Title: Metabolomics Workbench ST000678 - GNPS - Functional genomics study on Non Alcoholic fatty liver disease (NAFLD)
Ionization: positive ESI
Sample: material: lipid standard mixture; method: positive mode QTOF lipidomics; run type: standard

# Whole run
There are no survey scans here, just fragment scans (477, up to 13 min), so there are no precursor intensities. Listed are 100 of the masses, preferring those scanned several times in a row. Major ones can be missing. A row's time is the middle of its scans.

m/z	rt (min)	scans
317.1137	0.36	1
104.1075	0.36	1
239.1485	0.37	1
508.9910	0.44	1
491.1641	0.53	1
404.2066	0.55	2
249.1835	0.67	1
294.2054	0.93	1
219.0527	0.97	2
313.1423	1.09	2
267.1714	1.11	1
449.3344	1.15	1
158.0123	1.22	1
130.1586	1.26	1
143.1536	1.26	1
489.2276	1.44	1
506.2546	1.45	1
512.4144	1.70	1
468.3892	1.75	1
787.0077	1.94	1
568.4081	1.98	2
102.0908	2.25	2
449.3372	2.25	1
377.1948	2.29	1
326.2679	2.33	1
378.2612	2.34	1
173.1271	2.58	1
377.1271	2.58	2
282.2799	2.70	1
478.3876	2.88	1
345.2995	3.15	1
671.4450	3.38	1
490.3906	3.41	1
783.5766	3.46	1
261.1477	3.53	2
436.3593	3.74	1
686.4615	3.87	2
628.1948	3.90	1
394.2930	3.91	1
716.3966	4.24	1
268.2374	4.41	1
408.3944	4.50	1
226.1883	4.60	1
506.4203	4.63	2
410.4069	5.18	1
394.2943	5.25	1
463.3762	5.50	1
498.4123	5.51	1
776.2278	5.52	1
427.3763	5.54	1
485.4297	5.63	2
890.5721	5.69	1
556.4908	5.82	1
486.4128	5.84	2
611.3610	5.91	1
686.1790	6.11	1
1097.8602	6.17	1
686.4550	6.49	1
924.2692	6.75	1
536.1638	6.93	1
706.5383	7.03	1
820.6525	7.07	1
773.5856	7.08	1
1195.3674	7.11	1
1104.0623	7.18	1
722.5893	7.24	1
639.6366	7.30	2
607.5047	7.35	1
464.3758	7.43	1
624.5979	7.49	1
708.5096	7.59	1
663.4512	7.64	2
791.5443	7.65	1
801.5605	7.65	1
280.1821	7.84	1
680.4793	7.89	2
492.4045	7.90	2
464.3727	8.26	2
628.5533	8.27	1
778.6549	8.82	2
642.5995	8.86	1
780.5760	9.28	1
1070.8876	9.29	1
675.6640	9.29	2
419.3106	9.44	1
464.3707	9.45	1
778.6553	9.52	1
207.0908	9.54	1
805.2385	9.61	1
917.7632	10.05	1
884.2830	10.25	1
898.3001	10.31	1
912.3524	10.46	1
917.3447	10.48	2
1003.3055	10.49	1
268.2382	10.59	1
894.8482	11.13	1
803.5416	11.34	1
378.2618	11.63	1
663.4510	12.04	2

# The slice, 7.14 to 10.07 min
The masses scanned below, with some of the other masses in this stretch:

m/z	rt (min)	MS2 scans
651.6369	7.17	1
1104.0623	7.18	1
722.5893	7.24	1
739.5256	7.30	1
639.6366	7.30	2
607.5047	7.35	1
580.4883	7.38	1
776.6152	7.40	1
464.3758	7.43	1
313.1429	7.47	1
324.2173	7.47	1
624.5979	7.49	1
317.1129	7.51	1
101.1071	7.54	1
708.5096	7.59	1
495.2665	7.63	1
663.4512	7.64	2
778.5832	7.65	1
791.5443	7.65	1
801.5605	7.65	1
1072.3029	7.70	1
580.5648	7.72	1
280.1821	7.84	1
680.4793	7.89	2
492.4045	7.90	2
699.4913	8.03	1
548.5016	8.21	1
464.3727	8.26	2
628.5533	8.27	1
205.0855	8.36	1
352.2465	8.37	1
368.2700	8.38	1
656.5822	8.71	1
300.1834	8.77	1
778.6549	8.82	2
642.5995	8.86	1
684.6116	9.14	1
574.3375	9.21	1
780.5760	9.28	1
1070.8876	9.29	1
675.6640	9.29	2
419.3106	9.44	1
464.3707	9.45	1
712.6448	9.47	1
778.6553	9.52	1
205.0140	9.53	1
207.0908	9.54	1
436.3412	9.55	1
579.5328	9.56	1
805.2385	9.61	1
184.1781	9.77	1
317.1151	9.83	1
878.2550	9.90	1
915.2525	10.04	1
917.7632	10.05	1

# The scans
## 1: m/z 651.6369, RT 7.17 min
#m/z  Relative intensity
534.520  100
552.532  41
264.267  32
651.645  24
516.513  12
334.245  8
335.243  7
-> [M+NH4]+ of Cer 41:2;O2, C41H79NO3. (p = 0.91).
Peak assignments:
m/z 264.267 C18H34N+
m/z 534.520 C35H68NO2+ (C6H15NO lost)
m/z 552.532 C35H70NO3+ (C6H13N lost)
m/z 651.645 C41H83N2O3+ precursor

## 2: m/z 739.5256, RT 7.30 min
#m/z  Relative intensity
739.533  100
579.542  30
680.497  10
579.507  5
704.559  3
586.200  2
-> Tentative composition C40H77NaO8P+. Another ion of the same compound would help confirm this. (p = 0.60).
Peak assignments:
m/z 579.542 C39H72NaO+ (CH5O7P lost)
m/z 739.533 C40H77NaO8P+ precursor

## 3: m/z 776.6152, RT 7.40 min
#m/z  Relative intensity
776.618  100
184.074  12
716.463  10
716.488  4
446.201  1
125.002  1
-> [M+H]+ of PC 35:0, C43H86NO8P (rule-based lipid annotation).

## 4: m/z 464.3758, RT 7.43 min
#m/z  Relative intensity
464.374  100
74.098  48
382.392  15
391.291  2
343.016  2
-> Tentative composition C28H50NO4+. This scan alone may not settle the call.

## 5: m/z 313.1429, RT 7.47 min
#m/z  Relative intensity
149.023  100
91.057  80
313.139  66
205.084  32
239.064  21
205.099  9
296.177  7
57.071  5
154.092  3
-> [M+H]+ of C19H20O4; probably Benzyl butyl phthalate, CCCCOC(=O)c1ccccc1C(=O)OCc1ccccc1 or a near isomer. (p = 0.81). Class: Benzene and substituted derivatives.
Possible structures for C19H20O4 [M+H]+ (probability):
0.45 Benzyl butyl phthalate, CCCCOC(=O)c1ccccc1C(=O)OCc1ccccc1
0.55 not listed
Peak assignments:
m/z 57.071 C4H9+
m/z 149.023 C8H5O3+ (C11H16O lost)
m/z 205.084 C12H13O3+ (C7H8O lost)
m/z 205.099 C16H13+ (C3H8O4 lost)

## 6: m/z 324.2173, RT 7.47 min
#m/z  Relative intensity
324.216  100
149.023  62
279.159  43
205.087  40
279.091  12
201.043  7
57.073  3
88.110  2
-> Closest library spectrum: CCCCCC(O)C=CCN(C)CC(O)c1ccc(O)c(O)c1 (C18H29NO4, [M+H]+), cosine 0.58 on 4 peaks; too weak to name it. Formula candidates: C18H30NO4+, score 0.11. Losses from the precursor: C2H7N to 279.159.

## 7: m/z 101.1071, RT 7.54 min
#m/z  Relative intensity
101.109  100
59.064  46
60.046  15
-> Tentative composition C5H13N2+. May be an in-source fragment.

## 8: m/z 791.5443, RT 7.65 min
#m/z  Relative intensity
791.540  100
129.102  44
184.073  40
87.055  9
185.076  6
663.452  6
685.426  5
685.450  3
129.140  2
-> Low-mass fragments fit 129.140 C7H17N2+, 87.055 C3H7N2O+.

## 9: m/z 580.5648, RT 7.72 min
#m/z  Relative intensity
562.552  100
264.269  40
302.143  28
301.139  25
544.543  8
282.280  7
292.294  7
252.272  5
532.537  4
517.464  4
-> Fragments are those of a ceramide. Mass fits Cer 18:1;O2/19:0, C37H73NO3, as [M+H]+.
Peak assignments:
m/z 264.269 C18H34N+
m/z 282.280 C18H36NO+
m/z 544.543 C37H70NO+ (2 H2O lost)
m/z 562.552 C37H72NO2+ (H2O lost)

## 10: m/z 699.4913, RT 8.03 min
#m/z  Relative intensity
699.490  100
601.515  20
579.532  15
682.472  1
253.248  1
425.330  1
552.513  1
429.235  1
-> C37H73NaO8P+; most likely C37H73O8P as [M+Na]+. No structure assigned. (p = 0.99). Class: Glycerophospholipids.
Peak assignments:
m/z 579.532 C35H72NaO4+ (C2HO4P lost)
m/z 601.515 C37H70NaO4+ (H3PO4 lost)
m/z 699.490 C37H73NaO8P+ precursor

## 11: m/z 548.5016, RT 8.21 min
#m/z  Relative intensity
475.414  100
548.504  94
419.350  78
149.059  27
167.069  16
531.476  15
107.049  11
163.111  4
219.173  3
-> Ion formula C35H66NO3+; adduct and structure open. (p = 1.00).
Peak assignments:
m/z 107.049 C7H7O+
m/z 149.059 C9H9O2+
m/z 167.069 C9H11O3+
m/z 419.350 C27H47O3+ (C8H19N lost)
m/z 475.414 C31H55O3+ (C4H11N lost)
m/z 531.476 C35H63O3+ (NH3 lost)
m/z 548.504 C35H66NO3+ precursor

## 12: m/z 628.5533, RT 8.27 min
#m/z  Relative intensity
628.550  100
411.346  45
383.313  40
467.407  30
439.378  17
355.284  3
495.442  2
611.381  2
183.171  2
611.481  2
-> Tentative composition C37H74NO6+.
Peak assignments:
m/z 355.284 C21H39O4+
m/z 383.313 C23H43O4+
m/z 411.346 C25H47O4+
m/z 439.378 C27H51O4+ (C10H23NO2 lost)
m/z 467.407 C29H55O4+ (C8H19NO2 lost)
m/z 495.442 C31H59O4+ (C6H15NO2 lost)
m/z 628.550 C37H74NO6+ precursor

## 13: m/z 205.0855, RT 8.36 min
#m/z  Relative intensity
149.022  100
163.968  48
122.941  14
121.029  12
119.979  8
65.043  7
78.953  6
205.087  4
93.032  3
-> [M+H-H2O]+ of C12H14O4; a weak lead is Monobutyl phthalate, CCCCOC(=O)c1ccccc1C(=O)O or something close to it. (p = 0.53). Class: Benzene and substituted derivatives.
Possible structures for C12H14O4 [M+H-H2O]+ (probability):
0.29 Monobutyl phthalate, CCCCOC(=O)c1ccccc1C(=O)O
0.71 not listed
Peak assignments:
m/z 121.029 C7H5O2+ (C5H8O lost)
m/z 149.022 C8H5O3+ (C4H8 lost)
m/z 205.087 C12H13O3+ precursor

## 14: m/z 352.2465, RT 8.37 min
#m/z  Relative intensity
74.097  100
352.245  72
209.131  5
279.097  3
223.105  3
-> Ion formula C20H34NO4+; adduct and structure open. (p = 0.97).
Peak assignments:
m/z 74.097 C4H12N+
m/z 352.245 C20H34NO4+ precursor

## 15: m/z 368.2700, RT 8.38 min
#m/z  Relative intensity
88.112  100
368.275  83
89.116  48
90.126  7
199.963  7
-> Tentative composition C21H36NO4+. What was isolated is the M+2 isotope of that ion. (p = 0.52)

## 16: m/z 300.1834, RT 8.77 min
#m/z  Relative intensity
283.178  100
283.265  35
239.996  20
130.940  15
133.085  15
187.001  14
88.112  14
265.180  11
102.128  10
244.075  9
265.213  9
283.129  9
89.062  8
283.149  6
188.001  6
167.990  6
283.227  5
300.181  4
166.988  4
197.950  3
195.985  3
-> Low-mass fragments fit 102.128 C6H16N+, 88.112 C5H14N+.

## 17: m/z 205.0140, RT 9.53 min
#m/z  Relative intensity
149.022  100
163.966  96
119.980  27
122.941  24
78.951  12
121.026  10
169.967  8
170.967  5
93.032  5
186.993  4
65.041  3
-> C10H5O5+; most likely C10H4O5 as [M+H]+. No structure assigned. Much of the strong signal is not assigned to this ion.

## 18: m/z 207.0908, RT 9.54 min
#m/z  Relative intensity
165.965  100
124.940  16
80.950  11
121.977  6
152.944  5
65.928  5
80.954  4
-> Reads as inorganic or metal-containing ion. (p = 0.80)

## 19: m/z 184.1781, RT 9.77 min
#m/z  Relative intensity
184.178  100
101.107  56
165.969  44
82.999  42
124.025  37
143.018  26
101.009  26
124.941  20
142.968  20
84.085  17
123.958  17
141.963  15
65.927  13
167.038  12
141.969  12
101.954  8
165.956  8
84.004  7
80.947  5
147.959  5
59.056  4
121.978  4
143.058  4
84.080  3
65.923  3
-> Low-mass fragments fit 101.107 C5H13N2+.

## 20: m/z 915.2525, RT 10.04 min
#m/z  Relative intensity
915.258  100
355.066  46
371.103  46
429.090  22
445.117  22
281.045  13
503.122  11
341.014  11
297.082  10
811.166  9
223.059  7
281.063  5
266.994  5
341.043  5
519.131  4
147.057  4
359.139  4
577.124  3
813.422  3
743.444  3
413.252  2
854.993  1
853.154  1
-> Reads as siloxane background ion. (p = 0.95)

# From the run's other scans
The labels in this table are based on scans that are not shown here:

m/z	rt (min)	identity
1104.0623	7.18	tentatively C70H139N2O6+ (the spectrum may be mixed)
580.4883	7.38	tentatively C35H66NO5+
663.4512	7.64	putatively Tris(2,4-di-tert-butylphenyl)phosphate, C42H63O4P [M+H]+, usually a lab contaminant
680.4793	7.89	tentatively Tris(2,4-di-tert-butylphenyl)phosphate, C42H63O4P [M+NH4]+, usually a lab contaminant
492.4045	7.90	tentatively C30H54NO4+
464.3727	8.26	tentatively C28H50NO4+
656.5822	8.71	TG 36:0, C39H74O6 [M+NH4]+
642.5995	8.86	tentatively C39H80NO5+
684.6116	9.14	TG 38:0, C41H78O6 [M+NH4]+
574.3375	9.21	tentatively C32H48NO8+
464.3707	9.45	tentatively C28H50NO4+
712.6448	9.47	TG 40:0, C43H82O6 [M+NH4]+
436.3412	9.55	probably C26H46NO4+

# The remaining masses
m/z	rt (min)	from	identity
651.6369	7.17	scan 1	Cer 41:2;O2, C41H79NO3 [M+NH4]+
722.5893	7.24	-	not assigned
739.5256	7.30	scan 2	tentatively C40H77NaO8P+
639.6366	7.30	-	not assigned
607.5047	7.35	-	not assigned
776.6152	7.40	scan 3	PC 35:0, C43H86NO8P [M+H]+
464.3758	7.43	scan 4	tentatively C28H50NO4+
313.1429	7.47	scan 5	likely Benzyl butyl phthalate or an isomer, C19H20O4 [M+H]+, usually a lab contaminant
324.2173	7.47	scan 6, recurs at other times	not assigned (perhaps background, or a peak's tail)
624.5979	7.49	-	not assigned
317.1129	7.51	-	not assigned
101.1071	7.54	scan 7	tentatively C5H13N2+
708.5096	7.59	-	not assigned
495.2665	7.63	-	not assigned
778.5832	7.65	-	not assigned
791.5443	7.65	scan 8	not assigned
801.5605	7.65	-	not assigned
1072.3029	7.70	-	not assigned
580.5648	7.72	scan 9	Cer 18:1;O2/19:0, C37H73NO3 [M+H]+
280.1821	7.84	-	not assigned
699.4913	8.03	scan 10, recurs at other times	probably C37H73O8P [M+Na]+ (perhaps background, or a peak's tail)
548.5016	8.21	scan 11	C35H66NO3+
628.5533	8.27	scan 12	tentatively C37H74NO6+
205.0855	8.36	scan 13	tentatively Monobutyl phthalate or an isomer, C12H14O4 [M+H-H2O]+, usually a lab contaminant
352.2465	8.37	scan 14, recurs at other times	C20H34NO4+ (perhaps background, or a peak's tail)
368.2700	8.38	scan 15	perhaps an isotope peak of C21H36NO4+
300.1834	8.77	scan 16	not assigned
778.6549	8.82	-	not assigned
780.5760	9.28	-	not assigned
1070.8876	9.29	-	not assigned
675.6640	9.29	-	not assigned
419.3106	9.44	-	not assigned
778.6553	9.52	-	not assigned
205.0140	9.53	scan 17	probably C10H4O5 [M+H]+ (the spectrum may be mixed)
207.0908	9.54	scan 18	probably an inorganic or metal-containing ion
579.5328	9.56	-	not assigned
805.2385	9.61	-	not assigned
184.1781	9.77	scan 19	not assigned
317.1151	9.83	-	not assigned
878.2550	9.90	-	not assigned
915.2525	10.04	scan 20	probably a siloxane background ion
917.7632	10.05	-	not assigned